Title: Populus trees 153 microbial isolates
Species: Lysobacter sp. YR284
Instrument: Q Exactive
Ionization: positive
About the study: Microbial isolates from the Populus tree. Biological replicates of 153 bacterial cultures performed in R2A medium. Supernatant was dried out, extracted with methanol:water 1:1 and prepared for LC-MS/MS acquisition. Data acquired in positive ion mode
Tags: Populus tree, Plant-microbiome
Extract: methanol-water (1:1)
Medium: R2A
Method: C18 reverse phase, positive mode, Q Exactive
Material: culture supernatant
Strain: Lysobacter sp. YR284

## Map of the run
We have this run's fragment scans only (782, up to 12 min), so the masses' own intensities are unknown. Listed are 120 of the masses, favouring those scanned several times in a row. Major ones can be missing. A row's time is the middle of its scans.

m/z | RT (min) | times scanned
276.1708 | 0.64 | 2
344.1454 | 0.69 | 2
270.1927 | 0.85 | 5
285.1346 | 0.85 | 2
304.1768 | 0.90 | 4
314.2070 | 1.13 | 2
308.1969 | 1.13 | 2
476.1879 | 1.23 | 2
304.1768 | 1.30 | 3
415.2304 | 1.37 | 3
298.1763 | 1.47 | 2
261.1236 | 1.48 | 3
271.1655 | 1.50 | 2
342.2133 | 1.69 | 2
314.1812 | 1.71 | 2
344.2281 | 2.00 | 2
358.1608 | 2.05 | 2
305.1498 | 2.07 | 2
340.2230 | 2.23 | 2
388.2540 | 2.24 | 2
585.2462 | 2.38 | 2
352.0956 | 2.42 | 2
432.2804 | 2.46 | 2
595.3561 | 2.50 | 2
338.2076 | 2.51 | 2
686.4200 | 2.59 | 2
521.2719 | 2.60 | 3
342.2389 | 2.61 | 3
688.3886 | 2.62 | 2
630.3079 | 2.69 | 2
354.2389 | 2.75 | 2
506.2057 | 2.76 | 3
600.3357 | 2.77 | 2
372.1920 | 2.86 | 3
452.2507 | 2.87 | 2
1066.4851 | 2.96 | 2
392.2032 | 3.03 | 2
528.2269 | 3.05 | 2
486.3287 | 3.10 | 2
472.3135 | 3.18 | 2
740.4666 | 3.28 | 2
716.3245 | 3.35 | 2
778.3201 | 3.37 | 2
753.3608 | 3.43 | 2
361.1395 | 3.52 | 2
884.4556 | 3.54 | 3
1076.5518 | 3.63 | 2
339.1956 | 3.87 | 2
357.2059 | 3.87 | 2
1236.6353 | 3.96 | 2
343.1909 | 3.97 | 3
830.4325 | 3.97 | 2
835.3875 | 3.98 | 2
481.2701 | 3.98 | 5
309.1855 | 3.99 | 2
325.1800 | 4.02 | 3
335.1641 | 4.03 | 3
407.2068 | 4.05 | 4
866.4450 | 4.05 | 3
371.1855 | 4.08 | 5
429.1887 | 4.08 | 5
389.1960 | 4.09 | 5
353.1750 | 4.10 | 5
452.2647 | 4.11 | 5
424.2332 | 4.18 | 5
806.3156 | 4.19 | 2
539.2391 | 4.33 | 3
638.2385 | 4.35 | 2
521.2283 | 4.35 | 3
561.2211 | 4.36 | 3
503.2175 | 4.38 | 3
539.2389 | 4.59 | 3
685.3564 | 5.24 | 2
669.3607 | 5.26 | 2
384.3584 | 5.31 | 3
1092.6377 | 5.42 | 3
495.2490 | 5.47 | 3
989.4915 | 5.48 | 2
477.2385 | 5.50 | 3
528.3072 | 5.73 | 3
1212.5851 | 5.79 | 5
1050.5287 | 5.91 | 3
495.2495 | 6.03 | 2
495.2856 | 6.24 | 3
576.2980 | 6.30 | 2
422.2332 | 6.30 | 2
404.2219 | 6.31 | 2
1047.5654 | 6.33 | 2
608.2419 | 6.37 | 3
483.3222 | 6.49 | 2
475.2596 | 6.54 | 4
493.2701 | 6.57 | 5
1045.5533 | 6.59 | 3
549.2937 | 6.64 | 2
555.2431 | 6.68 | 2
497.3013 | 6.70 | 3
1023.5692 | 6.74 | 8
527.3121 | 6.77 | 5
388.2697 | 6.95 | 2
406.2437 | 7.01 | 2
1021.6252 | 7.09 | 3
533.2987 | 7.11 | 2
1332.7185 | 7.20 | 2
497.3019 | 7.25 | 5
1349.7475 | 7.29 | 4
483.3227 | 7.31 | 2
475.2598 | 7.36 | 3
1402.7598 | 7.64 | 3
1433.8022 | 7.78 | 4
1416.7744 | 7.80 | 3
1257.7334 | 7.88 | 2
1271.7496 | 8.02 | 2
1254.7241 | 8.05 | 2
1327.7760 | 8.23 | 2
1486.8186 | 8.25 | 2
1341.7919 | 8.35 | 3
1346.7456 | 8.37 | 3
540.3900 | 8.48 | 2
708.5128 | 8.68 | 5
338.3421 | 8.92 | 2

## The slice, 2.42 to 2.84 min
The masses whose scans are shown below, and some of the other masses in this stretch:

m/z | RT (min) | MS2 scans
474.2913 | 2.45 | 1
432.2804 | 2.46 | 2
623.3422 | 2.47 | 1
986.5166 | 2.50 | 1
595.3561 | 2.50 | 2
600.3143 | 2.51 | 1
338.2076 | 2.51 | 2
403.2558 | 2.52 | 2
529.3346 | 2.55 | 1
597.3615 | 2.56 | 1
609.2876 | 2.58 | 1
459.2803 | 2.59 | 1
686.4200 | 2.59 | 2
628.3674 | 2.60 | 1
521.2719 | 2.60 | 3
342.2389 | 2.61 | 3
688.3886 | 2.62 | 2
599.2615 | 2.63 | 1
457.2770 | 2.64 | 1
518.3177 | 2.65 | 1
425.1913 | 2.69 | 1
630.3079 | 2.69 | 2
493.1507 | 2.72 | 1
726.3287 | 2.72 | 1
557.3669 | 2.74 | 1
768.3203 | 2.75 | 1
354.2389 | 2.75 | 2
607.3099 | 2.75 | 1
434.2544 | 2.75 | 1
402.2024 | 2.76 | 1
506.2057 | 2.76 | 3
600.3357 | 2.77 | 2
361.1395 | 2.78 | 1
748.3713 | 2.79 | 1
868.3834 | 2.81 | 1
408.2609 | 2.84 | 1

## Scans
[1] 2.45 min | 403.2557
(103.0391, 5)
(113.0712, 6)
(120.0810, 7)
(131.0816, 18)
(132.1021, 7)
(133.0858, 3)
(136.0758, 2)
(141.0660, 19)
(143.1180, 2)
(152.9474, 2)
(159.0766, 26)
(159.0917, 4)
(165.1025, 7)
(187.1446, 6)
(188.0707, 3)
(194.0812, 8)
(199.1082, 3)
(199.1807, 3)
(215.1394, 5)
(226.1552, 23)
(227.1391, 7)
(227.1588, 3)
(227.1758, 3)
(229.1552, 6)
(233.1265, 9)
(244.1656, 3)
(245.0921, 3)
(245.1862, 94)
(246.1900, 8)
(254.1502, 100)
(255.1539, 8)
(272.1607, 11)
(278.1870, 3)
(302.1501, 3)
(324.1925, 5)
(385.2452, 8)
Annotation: C18H35N4O6+; most likely C18H34N4O6 as [M+H]+. No structure assigned. Class: Polypeptides.
Annotated peaks: m/z 103.0391 C4H7O3+; m/z 113.0712 C5H9N2O+; m/z 120.0810 C8H10N+; m/z 131.0816 C5H11N2O2+; m/z 132.1021 C6H14NO2+; m/z 141.0660 C6H9N2O2+; m/z 159.0766 C6H11N2O3+; m/z 159.0917 C10H11N2+; m/z 165.1025 C9H13N2O+; m/z 187.1446 C9H19N2O2+; m/z 194.0812 C10H12NO3+; m/z 215.1394 C10H19N2O3+ loss of C8H16N2O3; m/z 226.1552 C11H20N3O2+ loss of C7H15NO4; m/z 227.1391 C11H19N2O3+ loss of C7H16N2O3; m/z 229.1552 C11H21N2O3+ loss of C7H14N2O3; m/z 245.1862 C12H25N2O3+ loss of C6H10N2O3; m/z 254.1502 C12H20N3O3+ loss of C6H15NO3; m/z 272.1607 C12H22N3O4+ loss of C6H13NO2; m/z 324.1925 C16H26N3O4+; m/z 385.2452 C18H33N4O5+ loss of H2O

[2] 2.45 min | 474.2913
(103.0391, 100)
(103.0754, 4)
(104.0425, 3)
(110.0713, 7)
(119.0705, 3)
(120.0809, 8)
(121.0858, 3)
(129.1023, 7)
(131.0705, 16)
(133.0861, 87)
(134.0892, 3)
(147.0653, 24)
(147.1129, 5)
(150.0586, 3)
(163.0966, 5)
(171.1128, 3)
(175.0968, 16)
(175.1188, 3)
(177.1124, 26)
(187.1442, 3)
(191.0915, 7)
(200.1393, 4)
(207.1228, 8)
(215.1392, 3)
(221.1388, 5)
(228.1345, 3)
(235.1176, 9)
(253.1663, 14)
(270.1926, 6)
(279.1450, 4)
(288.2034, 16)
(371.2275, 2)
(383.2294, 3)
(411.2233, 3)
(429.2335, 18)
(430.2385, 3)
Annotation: C20H44NO11+; most likely C20H40O11 as [M+NH4]+. No structure assigned.
Annotated peaks: m/z 103.0391 C4H7O3+; m/z 103.0754 C5H11O2+; m/z 131.0705 C6H11O3+; m/z 133.0861 C6H13O3+; m/z 147.0653 C6H11O4+; m/z 163.0966 C7H15O4+; m/z 175.0968 C8H15O4+; m/z 177.1124 C8H17O4+; m/z 191.0915 C8H15O5+; m/z 207.1228 C9H19O5+; m/z 221.1388 C10H21O5+; m/z 235.1176 C10H19O6+; m/z 429.2335 C18H37O11+ loss of C2H7N

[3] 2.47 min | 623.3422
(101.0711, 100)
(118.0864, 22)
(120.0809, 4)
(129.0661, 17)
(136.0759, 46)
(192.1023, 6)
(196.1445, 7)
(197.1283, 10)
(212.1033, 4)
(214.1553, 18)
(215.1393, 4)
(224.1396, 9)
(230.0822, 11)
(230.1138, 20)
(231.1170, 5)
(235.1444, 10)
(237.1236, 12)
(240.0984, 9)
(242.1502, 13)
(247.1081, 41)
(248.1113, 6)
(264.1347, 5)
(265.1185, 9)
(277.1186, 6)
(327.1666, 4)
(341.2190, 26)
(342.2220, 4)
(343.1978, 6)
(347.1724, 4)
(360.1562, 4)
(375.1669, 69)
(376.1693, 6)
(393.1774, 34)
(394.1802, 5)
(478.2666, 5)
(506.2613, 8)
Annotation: Fragments with one fitting formula: 136.0759 C8H10NO+, 129.0661 C5H9N2O2+, 118.0864 C5H12NO2+, 101.0711 C4H9N2O+. Formula: undetermined. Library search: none.

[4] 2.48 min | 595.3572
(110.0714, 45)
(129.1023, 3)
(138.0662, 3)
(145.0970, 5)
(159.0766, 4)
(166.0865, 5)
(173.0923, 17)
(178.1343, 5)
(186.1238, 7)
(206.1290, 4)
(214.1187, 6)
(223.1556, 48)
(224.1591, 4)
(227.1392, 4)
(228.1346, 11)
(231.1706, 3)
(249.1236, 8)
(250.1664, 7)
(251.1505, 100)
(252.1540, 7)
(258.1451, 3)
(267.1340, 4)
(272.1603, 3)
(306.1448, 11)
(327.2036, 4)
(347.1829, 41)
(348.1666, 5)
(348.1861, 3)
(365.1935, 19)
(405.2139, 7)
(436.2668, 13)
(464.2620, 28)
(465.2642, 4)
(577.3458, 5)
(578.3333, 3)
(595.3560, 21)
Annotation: C27H47N8O7+; most likely C27H46N8O7 as [M+H]+. No structure assigned.
Annotated peaks: m/z 110.0714 C5H8N3+; m/z 145.0970 C6H13N2O2+; m/z 166.0865 C9H12NO2+; m/z 173.0923 C7H13N2O3+; m/z 178.1343 C10H16N3+; m/z 186.1238 C8H16N3O2+; m/z 214.1187 C9H16N3O3+; m/z 223.1556 C11H19N4O+; m/z 227.1392 C11H19N2O3+; m/z 228.1346 C10H18N3O3+; m/z 249.1236 C13H17N2O3+; m/z 250.1664 C12H20N5O+; m/z 251.1505 C12H19N4O2+; m/z 306.1448 C15H20N3O4+; m/z 348.1666 C16H22N5O4+; m/z 365.1935 C16H25N6O4+; m/z 405.2139 C20H29N4O5+ loss of C7H18N4O2; m/z 436.2668 C20H34N7O4+ loss of C7H13NO3; m/z 464.2620 C21H34N7O5+ loss of C6H13NO2; m/z 577.3458 C27H45N8O6+ loss of H2O; m/z 595.3560 C27H47N8O7+ precursor

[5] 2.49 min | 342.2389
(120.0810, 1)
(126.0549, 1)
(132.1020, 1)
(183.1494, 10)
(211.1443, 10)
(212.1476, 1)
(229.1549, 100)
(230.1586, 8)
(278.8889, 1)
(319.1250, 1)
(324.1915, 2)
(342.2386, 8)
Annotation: [M+H]+ of diprotin A (C17H31N3O4); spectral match. CCC(C)C(N)C(=O)N1CCCC1C(=O)NC(C(=O)O)C(C)CC Regioisomers cannot be ruled out by MS2. Compound class: Organic acids and derivatives / Carboxylic acids and derivatives.
Annotated peaks: m/z 126.0549 C6H8NO2+; m/z 132.1020 C6H14NO2+; m/z 183.1494 C10H19N2O+ loss of C7H13NO3; m/z 211.1443 C11H19N2O2+ loss of C6H13NO2; m/z 229.1549 C11H21N2O3+ loss of C6H11NO; m/z 342.2386 C17H32N3O4+ precursor

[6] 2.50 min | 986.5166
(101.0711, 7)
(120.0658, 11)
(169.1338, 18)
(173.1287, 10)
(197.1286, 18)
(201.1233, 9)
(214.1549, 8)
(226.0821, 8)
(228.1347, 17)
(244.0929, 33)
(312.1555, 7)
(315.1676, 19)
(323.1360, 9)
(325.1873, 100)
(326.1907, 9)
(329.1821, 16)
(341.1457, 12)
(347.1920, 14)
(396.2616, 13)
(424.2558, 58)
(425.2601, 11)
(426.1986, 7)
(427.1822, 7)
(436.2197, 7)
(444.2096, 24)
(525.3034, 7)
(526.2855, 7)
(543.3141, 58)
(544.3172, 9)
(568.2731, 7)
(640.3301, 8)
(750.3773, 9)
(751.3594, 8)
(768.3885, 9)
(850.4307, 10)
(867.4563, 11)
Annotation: Fragments with one fitting formula: 173.1287 C8H17N2O2+, 169.1338 C9H17N2O+, 120.0658 C4H10NO3+, 101.0711 C4H9N2O+. Formula: undetermined. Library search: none.

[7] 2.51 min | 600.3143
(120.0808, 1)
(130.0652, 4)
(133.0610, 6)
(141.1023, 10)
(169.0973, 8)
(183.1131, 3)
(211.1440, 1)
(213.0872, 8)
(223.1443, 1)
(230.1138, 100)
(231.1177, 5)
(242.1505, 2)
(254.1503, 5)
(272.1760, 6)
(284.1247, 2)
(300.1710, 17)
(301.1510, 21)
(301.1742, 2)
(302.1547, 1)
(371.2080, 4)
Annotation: Composition C27H43N7NaO7+; not identified further. Another ion of the same compound would help confirm this.
Annotated peaks: m/z 133.0610 C4H9N2O3+; m/z 141.1023 C7H13N2O+; m/z 169.0973 C8H13N2O2+; m/z 213.0872 C9H13N2O4+; m/z 230.1138 C9H16N3O4+; m/z 254.1503 C12H20N3O3+; m/z 272.1760 C16H22N3O+; m/z 300.1710 C17H22N3O2+; m/z 301.1510 C12H21N4O5+

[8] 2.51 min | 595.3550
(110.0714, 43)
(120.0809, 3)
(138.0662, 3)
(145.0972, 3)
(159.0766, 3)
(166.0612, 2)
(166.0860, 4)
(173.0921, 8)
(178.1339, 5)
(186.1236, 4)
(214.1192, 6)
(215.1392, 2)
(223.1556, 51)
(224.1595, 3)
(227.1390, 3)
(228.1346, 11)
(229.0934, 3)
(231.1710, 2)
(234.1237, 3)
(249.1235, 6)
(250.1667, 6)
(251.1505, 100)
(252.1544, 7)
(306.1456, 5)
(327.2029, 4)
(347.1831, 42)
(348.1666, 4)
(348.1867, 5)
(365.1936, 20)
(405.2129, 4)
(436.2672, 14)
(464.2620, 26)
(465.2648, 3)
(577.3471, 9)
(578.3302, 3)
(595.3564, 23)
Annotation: C27H47N8O7+; most likely C27H46N8O7 as [M+H]+. No structure assigned.
Annotated peaks: m/z 110.0714 C5H8N3+; m/z 173.0921 C7H13N2O3+; m/z 178.1339 C10H16N3+; m/z 214.1192 C9H16N3O3+; m/z 223.1556 C11H19N4O+; m/z 228.1346 C10H18N3O3+; m/z 249.1235 C13H17N2O3+; m/z 250.1667 C12H20N5O+; m/z 251.1505 C12H19N4O2+; m/z 347.1831 C16H23N6O3+; m/z 348.1666 C16H22N5O4+; m/z 365.1936 C16H25N6O4+; m/z 405.2129 C20H29N4O5+ loss of C7H18N4O2; m/z 436.2672 C20H34N7O4+ loss of C7H13NO3; m/z 464.2620 C21H34N7O5+ loss of C6H13NO2; m/z 577.3471 C27H45N8O6+ loss of H2O; m/z 595.3564 C27H47N8O7+ precursor

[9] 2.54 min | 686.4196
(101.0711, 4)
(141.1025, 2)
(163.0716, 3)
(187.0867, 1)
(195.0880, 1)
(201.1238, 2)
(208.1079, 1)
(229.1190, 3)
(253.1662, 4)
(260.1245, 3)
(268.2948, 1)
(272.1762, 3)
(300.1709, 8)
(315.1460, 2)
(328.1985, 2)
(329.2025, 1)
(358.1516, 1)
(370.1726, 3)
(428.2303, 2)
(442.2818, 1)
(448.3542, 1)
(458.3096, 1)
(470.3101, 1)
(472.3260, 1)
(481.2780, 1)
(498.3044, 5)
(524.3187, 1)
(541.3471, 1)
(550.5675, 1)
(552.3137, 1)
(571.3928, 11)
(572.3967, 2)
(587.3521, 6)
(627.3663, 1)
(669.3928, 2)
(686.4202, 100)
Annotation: Mass differences fit NH3 to 669.3928. Fragments with one fitting formula: 141.1025 C7H13N2O+, 101.0711 C4H9N2O+. Formula candidates: C30H56N9O9+, score 0.33. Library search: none.

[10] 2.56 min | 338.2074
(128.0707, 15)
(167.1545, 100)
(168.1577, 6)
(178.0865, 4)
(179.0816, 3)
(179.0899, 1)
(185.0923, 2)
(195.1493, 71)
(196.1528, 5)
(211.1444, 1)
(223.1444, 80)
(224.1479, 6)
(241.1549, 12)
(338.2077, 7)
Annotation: C17H28N3O4+; most likely C17H27N3O4 as [M+H]+. No structure assigned. Class: Carboxylic acids and derivatives.
Annotated peaks: m/z 128.0707 C6H10NO2+; m/z 167.1545 C10H19N2+ loss of C7H9NO4; m/z 178.0865 C10H12NO2+ loss of C7H16N2O2; m/z 195.1493 C11H19N2O+ loss of C6H9NO3; m/z 223.1444 C12H19N2O2+ loss of C5H9NO2; m/z 241.1549 C12H21N2O3+ loss of C5H7NO; m/z 338.2077 C17H28N3O4+ precursor

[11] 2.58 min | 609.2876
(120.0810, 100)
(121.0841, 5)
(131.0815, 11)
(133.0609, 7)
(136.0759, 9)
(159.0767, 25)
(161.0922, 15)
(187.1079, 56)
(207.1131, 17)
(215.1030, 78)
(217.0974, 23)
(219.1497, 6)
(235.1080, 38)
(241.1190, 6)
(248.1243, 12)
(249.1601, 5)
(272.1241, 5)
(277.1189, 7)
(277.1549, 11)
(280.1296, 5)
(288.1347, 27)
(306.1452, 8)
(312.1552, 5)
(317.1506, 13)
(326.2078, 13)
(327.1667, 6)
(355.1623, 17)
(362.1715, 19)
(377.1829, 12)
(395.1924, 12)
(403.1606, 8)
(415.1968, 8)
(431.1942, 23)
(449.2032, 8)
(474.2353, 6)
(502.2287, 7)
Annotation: Fragments with one fitting formula: 161.0922 C6H13N2O3+, 159.0767 C6H11N2O3+, 136.0759 C8H10NO+, 131.0815 C5H11N2O2+, 120.0810 C8H10N+. Formula candidates: C27H41N6O10+, score 0.12. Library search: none.

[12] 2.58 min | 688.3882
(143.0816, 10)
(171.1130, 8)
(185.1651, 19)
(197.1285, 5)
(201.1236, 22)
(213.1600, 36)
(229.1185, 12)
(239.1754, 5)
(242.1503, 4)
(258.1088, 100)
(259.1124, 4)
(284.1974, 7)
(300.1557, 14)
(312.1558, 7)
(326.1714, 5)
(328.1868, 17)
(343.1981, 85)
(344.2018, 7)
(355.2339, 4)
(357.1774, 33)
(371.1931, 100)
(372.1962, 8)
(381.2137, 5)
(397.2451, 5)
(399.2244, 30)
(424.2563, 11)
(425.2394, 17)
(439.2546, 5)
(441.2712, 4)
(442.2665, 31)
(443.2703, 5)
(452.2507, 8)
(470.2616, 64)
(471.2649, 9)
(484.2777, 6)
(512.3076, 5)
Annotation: Best ion formula, uncertain: C30H54N7O11+.
Annotated peaks: m/z 143.0816 C6H11N2O2+; m/z 171.1130 C8H15N2O2+; m/z 185.1651 C10H21N2O+; m/z 197.1285 C10H17N2O2+; m/z 201.1236 C9H17N2O3+; m/z 213.1600 C11H21N2O2+; m/z 229.1185 C10H17N2O4+; m/z 239.1754 C13H23N2O2+; m/z 258.1088 C10H16N3O5+; m/z 284.1974 C14H26N3O3+; m/z 300.1557 C13H22N3O5+; m/z 328.1868 C15H26N3O5+; m/z 343.1981 C15H27N4O5+; m/z 357.1774 C15H25N4O6+; m/z 371.1931 C16H27N4O6+; m/z 424.2563 C20H34N5O5+; m/z 484.2777 C22H38N5O7+

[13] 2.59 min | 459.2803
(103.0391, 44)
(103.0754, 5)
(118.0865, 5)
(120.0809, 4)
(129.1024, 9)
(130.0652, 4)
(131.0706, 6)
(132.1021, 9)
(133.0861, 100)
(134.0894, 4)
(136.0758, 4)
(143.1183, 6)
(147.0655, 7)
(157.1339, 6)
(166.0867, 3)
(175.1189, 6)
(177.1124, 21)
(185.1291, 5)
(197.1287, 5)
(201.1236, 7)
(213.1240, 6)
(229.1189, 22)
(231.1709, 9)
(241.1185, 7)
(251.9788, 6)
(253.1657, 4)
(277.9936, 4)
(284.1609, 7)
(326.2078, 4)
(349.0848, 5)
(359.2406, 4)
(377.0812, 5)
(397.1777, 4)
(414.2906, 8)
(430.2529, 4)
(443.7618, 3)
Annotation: Likely decaethylene glycol, OCCOCCOCCOCCOCCOCCOCCOCCOCCOCCO (C20H42O11, [M+H]+). This scan alone may not settle the call.
Annotated peaks: m/z 103.0391 C4H7O3+; m/z 103.0754 C5H11O2+; m/z 131.0706 C6H11O3+; m/z 133.0861 C6H13O3+ (piece *CCOCCOCCO); m/z 147.0655 C6H11O4+; m/z 177.1124 C8H17O4+ (piece *CCOCCOCCOCCO)
Ranked candidates for C20H42O11 [M+H]+: decaethylene glycol, OCCOCCOCCOCCOCCOCCOCCOCCOCCOCCO 0.79; not listed 0.21

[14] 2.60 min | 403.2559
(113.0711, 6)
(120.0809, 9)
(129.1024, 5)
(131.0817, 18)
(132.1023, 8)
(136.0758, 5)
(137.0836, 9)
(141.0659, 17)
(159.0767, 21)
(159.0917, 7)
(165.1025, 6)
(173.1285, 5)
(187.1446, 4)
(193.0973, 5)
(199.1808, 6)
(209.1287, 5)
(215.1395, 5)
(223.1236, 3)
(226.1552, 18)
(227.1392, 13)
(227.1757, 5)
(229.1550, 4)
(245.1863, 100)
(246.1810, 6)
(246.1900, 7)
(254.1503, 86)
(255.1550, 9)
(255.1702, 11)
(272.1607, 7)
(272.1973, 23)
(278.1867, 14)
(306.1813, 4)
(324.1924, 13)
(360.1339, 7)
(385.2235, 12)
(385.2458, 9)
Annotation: C18H35N4O6+; most likely C18H34N4O6 as [M+H]+. No structure assigned. Class: Polypeptides.
Annotated peaks: m/z 113.0711 C5H9N2O+; m/z 120.0809 C8H10N+; m/z 129.1024 C6H13N2O+; m/z 131.0817 C5H11N2O2+; m/z 132.1023 C6H14NO2+; m/z 136.0758 C8H10NO+; m/z 141.0659 C6H9N2O2+; m/z 159.0767 C6H11N2O3+; m/z 159.0917 C10H11N2+; m/z 165.1025 C9H13N2O+; m/z 173.1285 C8H17N2O2+; m/z 193.0973 C10H13N2O2+; m/z 199.1808 C11H23N2O+; m/z 209.1287 C11H17N2O2+ loss of C7H18N2O4; m/z 215.1395 C10H19N2O3+ loss of C8H16N2O3; m/z 226.1552 C11H20N3O2+ loss of C7H15NO4; m/z 227.1392 C11H19N2O3+ loss of C7H16N2O3; m/z 227.1757 C12H23N2O2+ loss of C6H12N2O4; m/z 229.1550 C11H21N2O3+ loss of C7H14N2O3; m/z 245.1863 C12H25N2O3+ loss of C6H10N2O3; m/z 246.1810 C11H24N3O3+ loss of C7H11NO3; m/z 254.1503 C12H20N3O3+ loss of C6H15NO3; m/z 255.1702 C13H23N2O3+ loss of C5H12N2O3; m/z 272.1607 C12H22N3O4+ loss of C6H13NO2; m/z 272.1973 C13H26N3O3+ loss of C5H9NO3; m/z 278.1867 C15H24N3O2+; m/z 324.1924 C16H26N3O4+; m/z 385.2458 C18H33N4O5+ loss of H2O

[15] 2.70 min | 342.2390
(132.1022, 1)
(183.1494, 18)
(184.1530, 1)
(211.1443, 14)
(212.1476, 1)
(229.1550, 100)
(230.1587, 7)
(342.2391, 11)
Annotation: diprotin A, CCC(C)C(N)C(=O)N1CCCC1C(=O)NC(C(=O)O)C(C)CC or a close isomer (C17H31N3O4, [M+H]+). Class: Carboxylic acids and derivatives.
Annotated peaks: m/z 183.1494 C10H19N2O+ loss of C7H13NO3; m/z 211.1443 C11H19N2O2+ loss of C6H13NO2; m/z 229.1550 C11H21N2O3+ loss of C6H11NO; m/z 342.2391 C17H32N3O4+ precursor
Ranked candidates for C17H31N3O4 [M+H]+: diprotin A, CCC(C)C(N)C(=O)N1CCCC1C(=O)NC(C(=O)O)C(C)CC 0.20; Leu-Pro-Ile, CCC(C)C(NC(=O)C1CCCN1C(=O)C(N)CC(C)C)C(=O)O 0.07; Ile-Pro-Leu, CCC(C)C(N)C(=O)N1CCCC1C(=O)NC(CC(C)C)C(=O)O 0.06; Leu-Pro-Leu, CC(C)CC(N)C(=O)N1CCCC1C(=O)NC(CC(C)C)C(=O)O 0.05; not listed 0.62

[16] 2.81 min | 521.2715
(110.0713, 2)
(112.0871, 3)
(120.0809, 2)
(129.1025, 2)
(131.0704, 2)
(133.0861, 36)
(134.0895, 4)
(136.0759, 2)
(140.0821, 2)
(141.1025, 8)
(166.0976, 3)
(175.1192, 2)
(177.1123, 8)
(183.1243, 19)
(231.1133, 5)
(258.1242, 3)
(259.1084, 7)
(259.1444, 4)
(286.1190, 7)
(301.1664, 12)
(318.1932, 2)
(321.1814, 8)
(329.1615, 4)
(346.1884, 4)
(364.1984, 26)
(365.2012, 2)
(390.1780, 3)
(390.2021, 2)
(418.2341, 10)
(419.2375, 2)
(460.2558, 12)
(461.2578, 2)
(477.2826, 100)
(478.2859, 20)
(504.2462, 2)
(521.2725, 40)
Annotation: Best ion formula, uncertain: C24H37N6O7+.
Annotated peaks: m/z 141.1025 C7H13N2O+; m/z 183.1243 C8H15N4O+; m/z 231.1133 C13H15N2O2+; m/z 259.1084 C14H15N2O3+; m/z 286.1190 C15H16N3O3+; m/z 301.1664 C16H21N4O2+; m/z 321.1814 C17H25N2O4+; m/z 364.1984 C17H26N5O4+ loss of C7H11NO3; m/z 418.2341 C22H32N3O5+ loss of C2H5N3O2; m/z 460.2558 C23H34N5O5+ loss of CH3NO2; m/z 477.2826 C23H37N6O5+ loss of CO2; m/z 521.2725 C24H37N6O7+ precursor

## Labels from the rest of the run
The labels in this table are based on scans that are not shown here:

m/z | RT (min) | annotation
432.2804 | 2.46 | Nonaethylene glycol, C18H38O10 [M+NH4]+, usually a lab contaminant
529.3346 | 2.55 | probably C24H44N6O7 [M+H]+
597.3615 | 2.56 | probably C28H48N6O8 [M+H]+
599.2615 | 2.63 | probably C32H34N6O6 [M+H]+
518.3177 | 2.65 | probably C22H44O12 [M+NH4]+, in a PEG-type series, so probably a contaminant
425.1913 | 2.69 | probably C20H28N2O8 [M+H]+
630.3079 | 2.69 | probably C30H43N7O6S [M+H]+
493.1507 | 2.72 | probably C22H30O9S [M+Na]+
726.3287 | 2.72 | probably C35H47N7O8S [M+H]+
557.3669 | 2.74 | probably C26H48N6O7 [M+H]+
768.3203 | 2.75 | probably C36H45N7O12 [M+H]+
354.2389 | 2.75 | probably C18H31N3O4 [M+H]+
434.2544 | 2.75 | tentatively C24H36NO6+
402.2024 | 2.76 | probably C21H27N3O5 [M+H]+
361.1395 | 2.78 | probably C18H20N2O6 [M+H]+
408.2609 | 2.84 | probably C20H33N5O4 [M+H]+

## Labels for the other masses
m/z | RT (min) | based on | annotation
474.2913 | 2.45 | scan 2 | probably C20H40O11 [M+NH4]+, in a PEG-type series, so probably a contaminant
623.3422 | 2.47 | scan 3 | not assigned
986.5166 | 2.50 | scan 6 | not assigned
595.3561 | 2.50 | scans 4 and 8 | probably C27H46N8O7 [M+H]+
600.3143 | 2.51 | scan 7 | probably C27H43N7NaO7+
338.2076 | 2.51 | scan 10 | probably C17H27N3O4 [M+H]+
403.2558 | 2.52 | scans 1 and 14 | probably C18H34N4O6 [M+H]+
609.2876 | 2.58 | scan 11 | not assigned
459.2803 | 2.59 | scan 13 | likely decaethylene glycol, C20H42O11 [M+H]+, usually a lab contaminant
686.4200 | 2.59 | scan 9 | not assigned
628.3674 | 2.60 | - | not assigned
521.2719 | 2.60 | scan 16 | tentatively C24H37N6O7+
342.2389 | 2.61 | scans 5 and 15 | putatively diprotin A or an isomer, C17H31N3O4 [M+H]+
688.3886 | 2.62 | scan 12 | tentatively C30H54N7O11+
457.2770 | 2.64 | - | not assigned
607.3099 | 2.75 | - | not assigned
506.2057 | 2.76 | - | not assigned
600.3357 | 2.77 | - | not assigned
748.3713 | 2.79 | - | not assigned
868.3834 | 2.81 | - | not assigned